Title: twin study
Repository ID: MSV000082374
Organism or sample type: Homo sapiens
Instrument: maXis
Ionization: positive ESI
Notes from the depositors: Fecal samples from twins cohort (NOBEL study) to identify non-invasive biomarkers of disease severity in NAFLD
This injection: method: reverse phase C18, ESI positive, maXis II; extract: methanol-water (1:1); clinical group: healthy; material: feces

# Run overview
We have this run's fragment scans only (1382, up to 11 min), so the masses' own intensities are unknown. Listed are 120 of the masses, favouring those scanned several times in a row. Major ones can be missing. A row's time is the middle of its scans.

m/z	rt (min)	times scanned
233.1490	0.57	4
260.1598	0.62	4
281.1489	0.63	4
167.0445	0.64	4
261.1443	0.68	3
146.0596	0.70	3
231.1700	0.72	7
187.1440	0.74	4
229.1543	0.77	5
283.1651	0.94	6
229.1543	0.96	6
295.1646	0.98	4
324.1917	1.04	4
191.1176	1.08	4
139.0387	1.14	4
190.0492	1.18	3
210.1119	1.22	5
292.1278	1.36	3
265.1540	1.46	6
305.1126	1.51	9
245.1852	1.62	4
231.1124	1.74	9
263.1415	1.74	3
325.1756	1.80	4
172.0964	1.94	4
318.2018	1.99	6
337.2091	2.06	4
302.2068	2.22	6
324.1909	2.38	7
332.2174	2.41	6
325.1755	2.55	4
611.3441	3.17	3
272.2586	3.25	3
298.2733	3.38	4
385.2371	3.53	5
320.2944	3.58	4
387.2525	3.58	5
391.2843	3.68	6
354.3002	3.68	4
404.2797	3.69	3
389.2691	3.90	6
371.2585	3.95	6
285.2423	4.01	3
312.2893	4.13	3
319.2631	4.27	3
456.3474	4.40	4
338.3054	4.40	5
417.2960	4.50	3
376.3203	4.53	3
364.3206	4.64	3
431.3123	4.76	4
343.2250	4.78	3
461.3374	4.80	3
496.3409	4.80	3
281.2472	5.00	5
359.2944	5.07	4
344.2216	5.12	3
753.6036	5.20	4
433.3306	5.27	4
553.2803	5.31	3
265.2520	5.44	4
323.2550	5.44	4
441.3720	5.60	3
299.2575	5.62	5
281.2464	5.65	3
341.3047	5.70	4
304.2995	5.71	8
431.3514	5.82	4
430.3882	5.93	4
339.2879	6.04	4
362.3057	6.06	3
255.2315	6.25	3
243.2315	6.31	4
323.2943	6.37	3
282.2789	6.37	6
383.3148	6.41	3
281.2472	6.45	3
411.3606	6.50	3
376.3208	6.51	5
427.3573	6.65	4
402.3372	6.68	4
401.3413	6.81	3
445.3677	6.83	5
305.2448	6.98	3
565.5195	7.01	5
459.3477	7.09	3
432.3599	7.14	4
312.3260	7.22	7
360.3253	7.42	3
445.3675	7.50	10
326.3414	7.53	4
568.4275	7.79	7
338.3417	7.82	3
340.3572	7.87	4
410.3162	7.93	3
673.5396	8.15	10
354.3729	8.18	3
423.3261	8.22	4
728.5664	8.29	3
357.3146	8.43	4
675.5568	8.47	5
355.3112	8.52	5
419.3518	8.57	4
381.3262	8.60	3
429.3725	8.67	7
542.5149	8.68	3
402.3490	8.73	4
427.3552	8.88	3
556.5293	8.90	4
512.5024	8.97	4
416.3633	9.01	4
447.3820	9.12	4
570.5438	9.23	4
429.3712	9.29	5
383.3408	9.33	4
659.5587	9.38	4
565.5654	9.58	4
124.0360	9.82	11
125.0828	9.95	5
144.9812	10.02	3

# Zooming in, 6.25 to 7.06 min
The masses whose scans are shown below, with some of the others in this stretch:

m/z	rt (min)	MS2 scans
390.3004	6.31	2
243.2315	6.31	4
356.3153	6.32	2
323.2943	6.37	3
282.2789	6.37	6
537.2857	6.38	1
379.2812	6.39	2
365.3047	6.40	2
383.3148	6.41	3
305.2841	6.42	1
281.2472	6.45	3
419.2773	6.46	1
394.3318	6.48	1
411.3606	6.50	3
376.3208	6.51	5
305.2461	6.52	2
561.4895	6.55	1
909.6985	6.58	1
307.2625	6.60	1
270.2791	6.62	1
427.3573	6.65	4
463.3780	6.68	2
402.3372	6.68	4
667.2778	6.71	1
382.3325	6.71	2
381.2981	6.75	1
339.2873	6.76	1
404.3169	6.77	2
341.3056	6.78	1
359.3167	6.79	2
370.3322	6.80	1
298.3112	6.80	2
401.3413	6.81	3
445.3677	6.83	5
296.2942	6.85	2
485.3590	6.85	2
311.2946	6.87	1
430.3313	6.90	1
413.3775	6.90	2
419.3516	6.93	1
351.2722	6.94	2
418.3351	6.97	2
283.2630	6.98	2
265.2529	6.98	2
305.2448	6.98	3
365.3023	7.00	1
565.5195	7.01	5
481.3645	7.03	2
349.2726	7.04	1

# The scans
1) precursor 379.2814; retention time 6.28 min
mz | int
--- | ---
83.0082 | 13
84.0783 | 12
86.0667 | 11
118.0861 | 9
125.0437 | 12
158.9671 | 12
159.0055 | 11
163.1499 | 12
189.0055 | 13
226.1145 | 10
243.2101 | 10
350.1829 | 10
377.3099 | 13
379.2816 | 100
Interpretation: Ion formula probably C23H39O4+. This scan alone may not settle the call.

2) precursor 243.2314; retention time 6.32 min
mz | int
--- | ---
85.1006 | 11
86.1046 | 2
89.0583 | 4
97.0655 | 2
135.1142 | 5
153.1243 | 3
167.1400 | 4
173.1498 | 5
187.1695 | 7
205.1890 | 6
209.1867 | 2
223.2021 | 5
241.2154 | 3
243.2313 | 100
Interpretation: Ion formula C15H31O2+; adduct and structure open.

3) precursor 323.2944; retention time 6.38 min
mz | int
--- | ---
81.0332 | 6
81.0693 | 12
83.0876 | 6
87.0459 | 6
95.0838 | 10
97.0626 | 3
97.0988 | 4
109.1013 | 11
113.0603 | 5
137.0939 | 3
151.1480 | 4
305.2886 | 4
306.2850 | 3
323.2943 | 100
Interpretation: Ion formula C21H39O2+; adduct and structure open. This scan alone may not settle the call.

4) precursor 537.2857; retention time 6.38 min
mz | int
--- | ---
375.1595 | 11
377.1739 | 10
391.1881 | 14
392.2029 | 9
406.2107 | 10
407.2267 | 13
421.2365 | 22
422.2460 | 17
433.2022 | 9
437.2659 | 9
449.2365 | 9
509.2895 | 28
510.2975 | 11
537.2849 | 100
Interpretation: Ion C33H37N4O3+, likely [M+H]+ of C33H36N4O3; structure open. Estimated probability 0.77. Class: Tetrapyrroles and derivatives.
Annotated peaks: 375.1595 = C25H19N4+; 377.1739 = C25H21N4+; 392.2029 = C28H26NO+; 406.2107 = C24H28N3O3+; 421.2365 = C28H29N4+; 433.2022 = C28H25N4O+; 449.2365 = C31H31NO2+•; 509.2895 = C32H37N4O2+ (CO lost); 537.2849 = C33H37N4O3+ precursor

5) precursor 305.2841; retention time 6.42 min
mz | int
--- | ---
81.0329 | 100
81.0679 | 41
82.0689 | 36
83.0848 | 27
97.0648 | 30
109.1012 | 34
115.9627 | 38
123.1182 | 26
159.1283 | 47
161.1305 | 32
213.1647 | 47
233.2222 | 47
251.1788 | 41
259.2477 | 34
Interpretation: Ion formula probably C21H37O+.

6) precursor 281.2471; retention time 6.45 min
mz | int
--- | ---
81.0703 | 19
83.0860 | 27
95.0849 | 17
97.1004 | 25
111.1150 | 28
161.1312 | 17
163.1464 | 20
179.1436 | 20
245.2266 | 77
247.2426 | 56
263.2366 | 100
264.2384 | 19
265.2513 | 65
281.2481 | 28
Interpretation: Probably FA 18:2, C18H32O2, as [M+H]+. Estimated probability 0.81.
Annotated peaks: 81.0703 = C6H9+; 83.0860 = C6H11+; 95.0849 = C7H11+; 97.1004 = C7H13+; 179.1436 = C12H19O+; 245.2266 = C18H29+ (2 H2O lost); 263.2366 = C18H31O+ (H2O lost); 281.2481 = C18H33O2+ precursor

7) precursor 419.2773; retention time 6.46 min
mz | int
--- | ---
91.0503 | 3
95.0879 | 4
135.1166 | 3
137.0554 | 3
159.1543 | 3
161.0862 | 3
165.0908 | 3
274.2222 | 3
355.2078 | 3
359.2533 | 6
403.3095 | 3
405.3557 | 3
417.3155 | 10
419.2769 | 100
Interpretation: By mass alone: 135.1166 C10H15+.

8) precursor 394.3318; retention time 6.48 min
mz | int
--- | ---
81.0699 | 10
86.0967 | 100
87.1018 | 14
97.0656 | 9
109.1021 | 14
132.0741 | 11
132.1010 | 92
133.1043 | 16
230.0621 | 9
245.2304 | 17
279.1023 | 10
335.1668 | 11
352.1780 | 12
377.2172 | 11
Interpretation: Probably FA 18:2 amide of leucine, C24H43NO3, as [M+H]+. Estimated probability 0.75.
Annotated peaks: 81.0699 = C6H9+; 86.0967 = C5H12N+; 97.0656 = C6H9O+; 109.1021 = C8H13+; 132.1010 = C6H14NO2+

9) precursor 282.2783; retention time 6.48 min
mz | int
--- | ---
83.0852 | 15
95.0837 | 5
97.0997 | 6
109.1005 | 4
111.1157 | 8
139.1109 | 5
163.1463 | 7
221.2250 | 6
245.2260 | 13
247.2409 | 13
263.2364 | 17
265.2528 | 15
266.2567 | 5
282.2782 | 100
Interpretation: Ion formula C18H36NO+; adduct and structure open.

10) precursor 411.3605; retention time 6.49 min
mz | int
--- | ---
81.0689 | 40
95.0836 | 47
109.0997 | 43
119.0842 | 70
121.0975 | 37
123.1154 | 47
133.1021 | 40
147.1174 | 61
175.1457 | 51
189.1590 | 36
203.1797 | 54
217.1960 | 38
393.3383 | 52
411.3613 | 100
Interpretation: Ion formula C29H47O+; adduct and structure open. Much of the strong signal is not assigned to this ion.

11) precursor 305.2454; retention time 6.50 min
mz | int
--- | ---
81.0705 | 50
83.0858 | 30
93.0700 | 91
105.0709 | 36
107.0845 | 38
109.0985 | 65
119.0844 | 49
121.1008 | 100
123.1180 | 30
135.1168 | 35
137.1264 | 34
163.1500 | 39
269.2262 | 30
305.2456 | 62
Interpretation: Ion formula C20H33O2+; adduct and structure open.

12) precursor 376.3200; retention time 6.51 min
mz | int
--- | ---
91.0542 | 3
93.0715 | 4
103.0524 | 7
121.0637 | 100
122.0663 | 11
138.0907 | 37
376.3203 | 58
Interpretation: Likely N-[2-(4-hydroxyphenyl)ethyl]hexadecanamide, CCCCCCCCCCCCCCCC(=O)NCCc1ccc(O)cc1 or a close isomer (C24H41NO2, [M+H]+). Estimated probability 0.83. Class: Phenols.
Chance of each structure for C24H41NO2 [M+H]+: N-[2-(4-hydroxyphenyl)ethyl]hexadecanamide, CCCCCCCCCCCCCCCC(=O)NCCc1ccc(O)cc1: 48%; other: 52%
Annotated peaks: 121.0637 = C8H9O+; 138.0907 = C8H12NO+; 376.3203 = C24H42NO2+ precursor

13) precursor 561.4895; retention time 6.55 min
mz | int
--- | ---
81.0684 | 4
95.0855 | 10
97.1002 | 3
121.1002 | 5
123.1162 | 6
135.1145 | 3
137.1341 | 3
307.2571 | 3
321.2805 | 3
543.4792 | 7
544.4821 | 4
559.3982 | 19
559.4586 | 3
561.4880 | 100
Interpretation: Ion formula C36H65O4+; adduct and structure open. This scan alone may not settle the call. Estimated probability 0.90.
Annotated peaks: 95.0855 = C7H11+; 97.1002 = C7H13+; 121.1002 = C9H13+; 123.1162 = C9H15+; 321.2805 = C21H37O2+; 543.4792 = C36H63O3+ (H2O lost); 544.4821 = C36H64O3+•; 561.4880 = C36H65O4+ precursor

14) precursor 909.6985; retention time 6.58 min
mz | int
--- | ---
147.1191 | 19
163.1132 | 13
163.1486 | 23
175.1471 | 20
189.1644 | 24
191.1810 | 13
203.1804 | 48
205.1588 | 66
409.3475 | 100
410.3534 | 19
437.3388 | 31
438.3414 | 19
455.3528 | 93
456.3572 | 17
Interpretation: Ion formula C60H93O6+; adduct and structure open. Estimated probability 0.95.
Annotated peaks: 163.1486 = C12H19+; 175.1471 = C13H19+; 189.1644 = C14H21+; 203.1804 = C15H23+; 205.1588 = C14H21O+; 409.3475 = C29H45O+; 437.3388 = C30H45O2+; 455.3528 = C30H47O3+

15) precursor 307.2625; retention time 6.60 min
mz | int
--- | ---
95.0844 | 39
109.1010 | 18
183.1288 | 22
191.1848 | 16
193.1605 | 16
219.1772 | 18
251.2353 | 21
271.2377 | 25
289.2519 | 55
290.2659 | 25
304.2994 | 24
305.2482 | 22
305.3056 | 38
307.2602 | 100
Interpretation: Ion formula C20H35O2+; adduct and structure open.

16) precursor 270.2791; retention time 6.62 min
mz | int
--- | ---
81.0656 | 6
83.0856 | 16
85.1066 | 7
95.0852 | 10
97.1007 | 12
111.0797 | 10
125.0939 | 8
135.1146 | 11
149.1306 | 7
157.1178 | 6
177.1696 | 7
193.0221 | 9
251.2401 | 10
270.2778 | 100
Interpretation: Ion formula C17H36NO+; adduct and structure open.

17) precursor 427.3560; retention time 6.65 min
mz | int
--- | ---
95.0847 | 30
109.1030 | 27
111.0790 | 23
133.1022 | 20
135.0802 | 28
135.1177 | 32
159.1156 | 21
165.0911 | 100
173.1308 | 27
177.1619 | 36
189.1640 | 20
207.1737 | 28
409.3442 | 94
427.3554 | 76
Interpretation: Ion formula C29H47O2+; adduct and structure open. May be an in-source fragment. Estimated probability 0.99.
Annotated peaks: 95.0847 = C7H11+; 135.0802 = C9H11O+; 135.1177 = C10H15+; 159.1156 = C12H15+; 165.0911 = C10H13O2+; 189.1640 = C14H21+; 207.1737 = C14H23O+; 409.3442 = C29H45O+ (H2O lost); 427.3554 = C29H47O2+ precursor

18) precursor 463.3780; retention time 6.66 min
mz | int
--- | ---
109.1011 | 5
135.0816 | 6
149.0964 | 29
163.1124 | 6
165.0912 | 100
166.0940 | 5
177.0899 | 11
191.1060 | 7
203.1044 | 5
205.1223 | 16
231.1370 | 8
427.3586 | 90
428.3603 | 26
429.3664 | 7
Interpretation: Tentatively Cc1c(C)c2c(c(C)c1O)CCC(C)(CCCC(C)CCCC(C)(O)CCCC(C)(C)O)O2 or a related isomer (C29H50O4, [M+H]+). Estimated probability 0.51. Class: Prenol lipids.
Chance of each structure for C29H50O4 [M+H]+: Cc1c(C)c2c(c(C)c1O)CCC(C)(CCCC(C)CCCC(C)(O)CCCC(C)(C)O)O2: 37%; CC1=C(C)C(=O)C(CCC(C)(O)CCCC(C)CCCC(C)CCCC(C)(C)O)=C(C)C1=O: 10%; Cc1c(C)c2c(c(C)c1O)CCC(C)(CCCC(C)CC(O)CC(C)CCCC(C)(C)O)O2: 9%; Cc1c(C)c2c(c(C)c1O)CC(O)C(C)(CCCC(C)CCCC(C)CCCC(C)CO)O2 (in silico): 4%; other: 40%
Annotated peaks: 109.1011 = C8H13+; 149.0964 = C10H13O+; 163.1124 = C11H15O+; 165.0912 = C10H13O2+; 177.0899 = C11H13O2+; 191.1060 = C12H15O2+; 205.1223 = C13H17O2+; 231.1370 = C15H19O2+; 427.3586 = C29H47O2+ (2 H2O lost)

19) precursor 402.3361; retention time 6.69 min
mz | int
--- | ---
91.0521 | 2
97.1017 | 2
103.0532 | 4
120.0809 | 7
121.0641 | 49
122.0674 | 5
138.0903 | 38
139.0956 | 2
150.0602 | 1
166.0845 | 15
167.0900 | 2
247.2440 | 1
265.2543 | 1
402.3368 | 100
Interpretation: C26H43NO2, [M+H]+: FA 18:1 amide of tyramine or an isomer (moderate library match). Compound class: N-acyl amide.
Annotated peaks: 97.1017 = C7H13+; 103.0532 = C8H7+; 121.0641 = C8H9O+; 138.0903 = C8H12NO+; 402.3368 = C26H44NO2+ precursor

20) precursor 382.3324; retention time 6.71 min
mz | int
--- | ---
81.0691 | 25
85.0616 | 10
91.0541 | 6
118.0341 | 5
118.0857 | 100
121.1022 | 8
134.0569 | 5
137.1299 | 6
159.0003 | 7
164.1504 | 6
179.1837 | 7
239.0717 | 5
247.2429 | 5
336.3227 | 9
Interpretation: A weak lead: FA 18:1 amide of valine, C23H43NO3, [M+H]+. Estimated probability 0.65.
Annotated peaks: 81.0691 = C6H9+; 91.0541 = C7H7+; 118.0857 = C5H12NO2+; 247.2429 = C18H31+

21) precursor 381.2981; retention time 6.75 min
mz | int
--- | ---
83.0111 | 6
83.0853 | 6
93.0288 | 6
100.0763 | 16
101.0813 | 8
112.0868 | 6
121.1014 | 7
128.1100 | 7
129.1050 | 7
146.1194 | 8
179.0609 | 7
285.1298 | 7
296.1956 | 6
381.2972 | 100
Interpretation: Ion formula probably C21H42NaO4+. This scan alone may not settle the call.

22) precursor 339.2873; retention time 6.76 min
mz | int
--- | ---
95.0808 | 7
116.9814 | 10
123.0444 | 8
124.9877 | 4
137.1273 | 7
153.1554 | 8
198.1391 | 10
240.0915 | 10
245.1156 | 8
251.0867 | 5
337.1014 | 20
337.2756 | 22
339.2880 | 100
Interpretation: Ion formula probably C21H39O3+. This scan alone may not settle the call.

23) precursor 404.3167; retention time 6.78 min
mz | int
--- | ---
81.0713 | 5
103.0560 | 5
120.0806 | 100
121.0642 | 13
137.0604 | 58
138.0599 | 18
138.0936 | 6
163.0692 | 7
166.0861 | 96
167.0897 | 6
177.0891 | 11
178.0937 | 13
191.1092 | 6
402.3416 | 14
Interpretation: Comes out with scan 20, and together they fit one molecule, C23H43NO3, as [M+H]+ there and [M+Na]+ here. From this scan alone: Likely Phe-C16:0, CCCCCCCCCCCCCCCC(=O)NC(Cc1ccccc1)C(=O)O or a close isomer (C25H41NO3, [M+H]+). Estimated probability 0.83. Class: Carboxylic acids and derivatives. This scan alone may not settle the call.
Annotated peaks: 120.0806 = C8H10N+; 121.0642 = C8H9O+; 137.0604 = C8H9O2+; 166.0861 = C9H12NO2+

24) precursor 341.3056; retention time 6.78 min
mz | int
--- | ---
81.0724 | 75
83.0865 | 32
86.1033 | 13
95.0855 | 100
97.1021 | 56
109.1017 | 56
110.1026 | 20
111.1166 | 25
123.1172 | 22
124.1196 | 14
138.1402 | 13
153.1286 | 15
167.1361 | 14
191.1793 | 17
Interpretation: Ion formula C21H41O3+; adduct and structure open.

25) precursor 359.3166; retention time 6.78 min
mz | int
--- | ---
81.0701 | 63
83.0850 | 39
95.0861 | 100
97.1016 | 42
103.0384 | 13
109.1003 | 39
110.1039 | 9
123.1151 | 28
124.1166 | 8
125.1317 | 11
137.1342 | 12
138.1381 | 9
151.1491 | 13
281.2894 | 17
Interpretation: Ion C21H43O4+, likely [M+H]+ of C21H42O4; structure open. Estimated probability 0.96. Class: Fatty Acyls.
Chance of each structure for C21H42O4 [M+H]+: CCCCCCCCCCCCCCCC(O)CC(O)COC(C)=O (in silico): 15%; other: 85%
Annotated peaks: 81.0701 = C6H9+; 83.0850 = C6H11+; 95.0861 = C7H11+; 97.1016 = C7H13+; 103.0384 = C4H7O3+; 109.1003 = C8H13+; 125.1317 = C9H17+

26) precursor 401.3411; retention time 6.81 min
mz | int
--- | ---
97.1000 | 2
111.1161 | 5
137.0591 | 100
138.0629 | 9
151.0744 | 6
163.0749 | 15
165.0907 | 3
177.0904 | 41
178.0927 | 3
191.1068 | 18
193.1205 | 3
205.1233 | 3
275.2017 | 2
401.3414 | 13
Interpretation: Ion formula C27H45O2+; adduct and structure open. Estimated probability 0.99. Class: Prenol lipids.
Annotated peaks: 111.1161 = C8H15+; 137.0591 = C8H9O2+; 151.0744 = C9H11O2+; 163.0749 = C10H11O2+; 177.0904 = C11H13O2+; 191.1068 = C12H15O2+; 401.3414 = C27H45O2+ precursor

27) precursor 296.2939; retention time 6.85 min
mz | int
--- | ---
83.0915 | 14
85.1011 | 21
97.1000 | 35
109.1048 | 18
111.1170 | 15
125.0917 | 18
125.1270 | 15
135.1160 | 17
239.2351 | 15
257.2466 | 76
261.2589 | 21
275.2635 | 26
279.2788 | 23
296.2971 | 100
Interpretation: By mass alone: 111.1170 C8H15+, 97.1000 C7H13+, 85.1011 C6H13+.

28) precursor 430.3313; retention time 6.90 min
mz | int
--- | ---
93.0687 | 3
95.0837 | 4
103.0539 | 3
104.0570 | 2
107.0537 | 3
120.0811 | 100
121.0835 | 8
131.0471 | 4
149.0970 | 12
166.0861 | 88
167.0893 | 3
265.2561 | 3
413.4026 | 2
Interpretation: Ion C27H44NO3+, likely [M+H]+ of C27H43NO3; structure open. Estimated probability 0.97. Class: Carboxylic acids and derivatives.
Annotated peaks: 120.0811 = C8H10N+; 166.0861 = C9H12NO2+

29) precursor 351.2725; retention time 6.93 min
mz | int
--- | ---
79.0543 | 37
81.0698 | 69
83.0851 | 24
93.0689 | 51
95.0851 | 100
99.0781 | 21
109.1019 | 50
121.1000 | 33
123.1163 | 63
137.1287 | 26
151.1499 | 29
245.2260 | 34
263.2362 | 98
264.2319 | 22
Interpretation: Ranked ion formulas (unconfirmed): C18H39O6+, score 0.47. By mass alone: 123.1163 C9H15+, 109.1019 C8H13+, 95.0851 C7H11+, 83.0851 C6H11+, 81.0698 C6H9+, 79.0543 C6H7+.

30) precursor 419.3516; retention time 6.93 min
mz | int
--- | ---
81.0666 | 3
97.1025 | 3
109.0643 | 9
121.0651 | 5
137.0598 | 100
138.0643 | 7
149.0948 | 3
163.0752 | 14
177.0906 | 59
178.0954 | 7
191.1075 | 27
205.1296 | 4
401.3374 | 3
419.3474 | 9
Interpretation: Ion formula C27H47O3+; adduct and structure open. Estimated probability 1.00. Class: Prenol lipids.
Annotated peaks: 109.0643 = C7H9O+; 121.0651 = C8H9O+; 137.0598 = C8H9O2+; 163.0752 = C10H11O2+; 177.0906 = C11H13O2+; 191.1075 = C12H15O2+

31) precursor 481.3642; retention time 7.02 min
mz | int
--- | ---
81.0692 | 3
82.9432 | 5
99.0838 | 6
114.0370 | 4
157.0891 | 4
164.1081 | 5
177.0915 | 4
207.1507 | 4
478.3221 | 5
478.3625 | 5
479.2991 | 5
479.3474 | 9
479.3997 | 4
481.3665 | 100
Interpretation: By mass alone: 81.0692 C6H9+.

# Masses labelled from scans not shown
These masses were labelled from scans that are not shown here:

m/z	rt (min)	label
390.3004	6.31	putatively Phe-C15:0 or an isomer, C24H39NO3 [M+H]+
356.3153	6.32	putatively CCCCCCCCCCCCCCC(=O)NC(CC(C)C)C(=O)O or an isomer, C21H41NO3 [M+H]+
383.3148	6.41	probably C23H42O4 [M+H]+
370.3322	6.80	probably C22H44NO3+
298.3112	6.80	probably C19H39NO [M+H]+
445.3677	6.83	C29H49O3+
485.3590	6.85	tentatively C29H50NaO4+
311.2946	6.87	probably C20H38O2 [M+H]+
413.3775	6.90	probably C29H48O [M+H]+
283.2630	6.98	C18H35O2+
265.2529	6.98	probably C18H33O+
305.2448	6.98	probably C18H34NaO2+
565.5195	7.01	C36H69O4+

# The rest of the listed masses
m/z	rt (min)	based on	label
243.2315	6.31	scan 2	probably C15H31O2+
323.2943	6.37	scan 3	probably C21H39O2+
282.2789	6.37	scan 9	probably C18H36NO+
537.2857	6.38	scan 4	probably C33H36N4O3 [M+H]+
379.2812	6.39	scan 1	tentatively C23H39O4+
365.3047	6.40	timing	probably [M+H-H2O]+ of the molecule that gives 383.3148 (C23H42O4)
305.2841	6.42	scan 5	tentatively C21H37O+
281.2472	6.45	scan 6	likely FA 18:2, C18H32O2 [M+H]+
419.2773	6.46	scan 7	unlabelled
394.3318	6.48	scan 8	likely FA 18:2 amide of leucine, C24H43NO3 [M+H]+
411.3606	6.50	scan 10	probably C29H47O+ (the spectrum may be mixed)
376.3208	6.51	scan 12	likely N-[2-(4-hydroxyphenyl)ethyl]hexadecanamide or an isomer, C24H41NO2 [M+H]+
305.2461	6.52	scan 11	probably C20H33O2+
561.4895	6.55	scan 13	probably C36H65O4+
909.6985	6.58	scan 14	C60H93O6+
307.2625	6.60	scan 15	probably C20H35O2+
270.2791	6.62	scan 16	probably C17H36NO+
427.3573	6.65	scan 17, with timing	probably [M+H-2H2O]+ of the molecule that gives 463.3780 (C29H50O4)
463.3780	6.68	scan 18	tentatively Cc1c(C)c2c(c(C)c1O)CCC(C)(CCCC(C)CCCC(C)(O)CCCC(C)(C)O)O2 or an isomer, C29H50O4 [M+H]+
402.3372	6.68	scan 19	tentatively FA 18:1 amide of tyramine or an isomer, C26H43NO2 [M+H]+
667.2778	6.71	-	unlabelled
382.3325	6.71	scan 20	tentatively FA 18:1 amide of valine, C23H43NO3 [M+H]+
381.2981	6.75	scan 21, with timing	probably [M+Na]+ of the molecule that gives 359.3167 (C21H42O4)
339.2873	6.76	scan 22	tentatively C21H39O3+
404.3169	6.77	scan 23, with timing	likely Phe-C16:0 or an isomer, C25H41NO3 [M+H]+, though it may just be [M+Na]+ of the molecule that gives 382.3325 (tentatively FA 18:1 amide of valine)
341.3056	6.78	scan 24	probably C21H41O3+
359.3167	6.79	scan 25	probably C21H42O4 [M+H]+
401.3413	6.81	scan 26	C27H45O2+
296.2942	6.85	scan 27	unlabelled
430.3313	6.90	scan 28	probably C27H43NO3 [M+H]+
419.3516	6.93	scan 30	C27H47O3+
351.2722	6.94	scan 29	unlabelled
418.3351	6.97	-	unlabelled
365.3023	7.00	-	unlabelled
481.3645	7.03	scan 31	unlabelled
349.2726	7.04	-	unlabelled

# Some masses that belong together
- At 6.41 min, 2 masses probably come from one molecule, C23H42O4: 383.3148 [M+H]+ and 365.3047 [M+H-H2O]+.
- At 6.68 min, 2 masses probably come from one molecule, tentatively Cc1c(C)c2c(c(C)c1O)CCC(C)(CCCC(C)CCCC(C)(O)CCCC(C)(C)O)O2 or an isomer (C29H50O4): 463.3780 [M+H]+ and 427.3573 [M+H-2H2O]+.
- At 6.79 min, 2 masses probably come from one molecule, C21H42O4: 359.3167 [M+H]+ and 381.2981 [M+Na]+.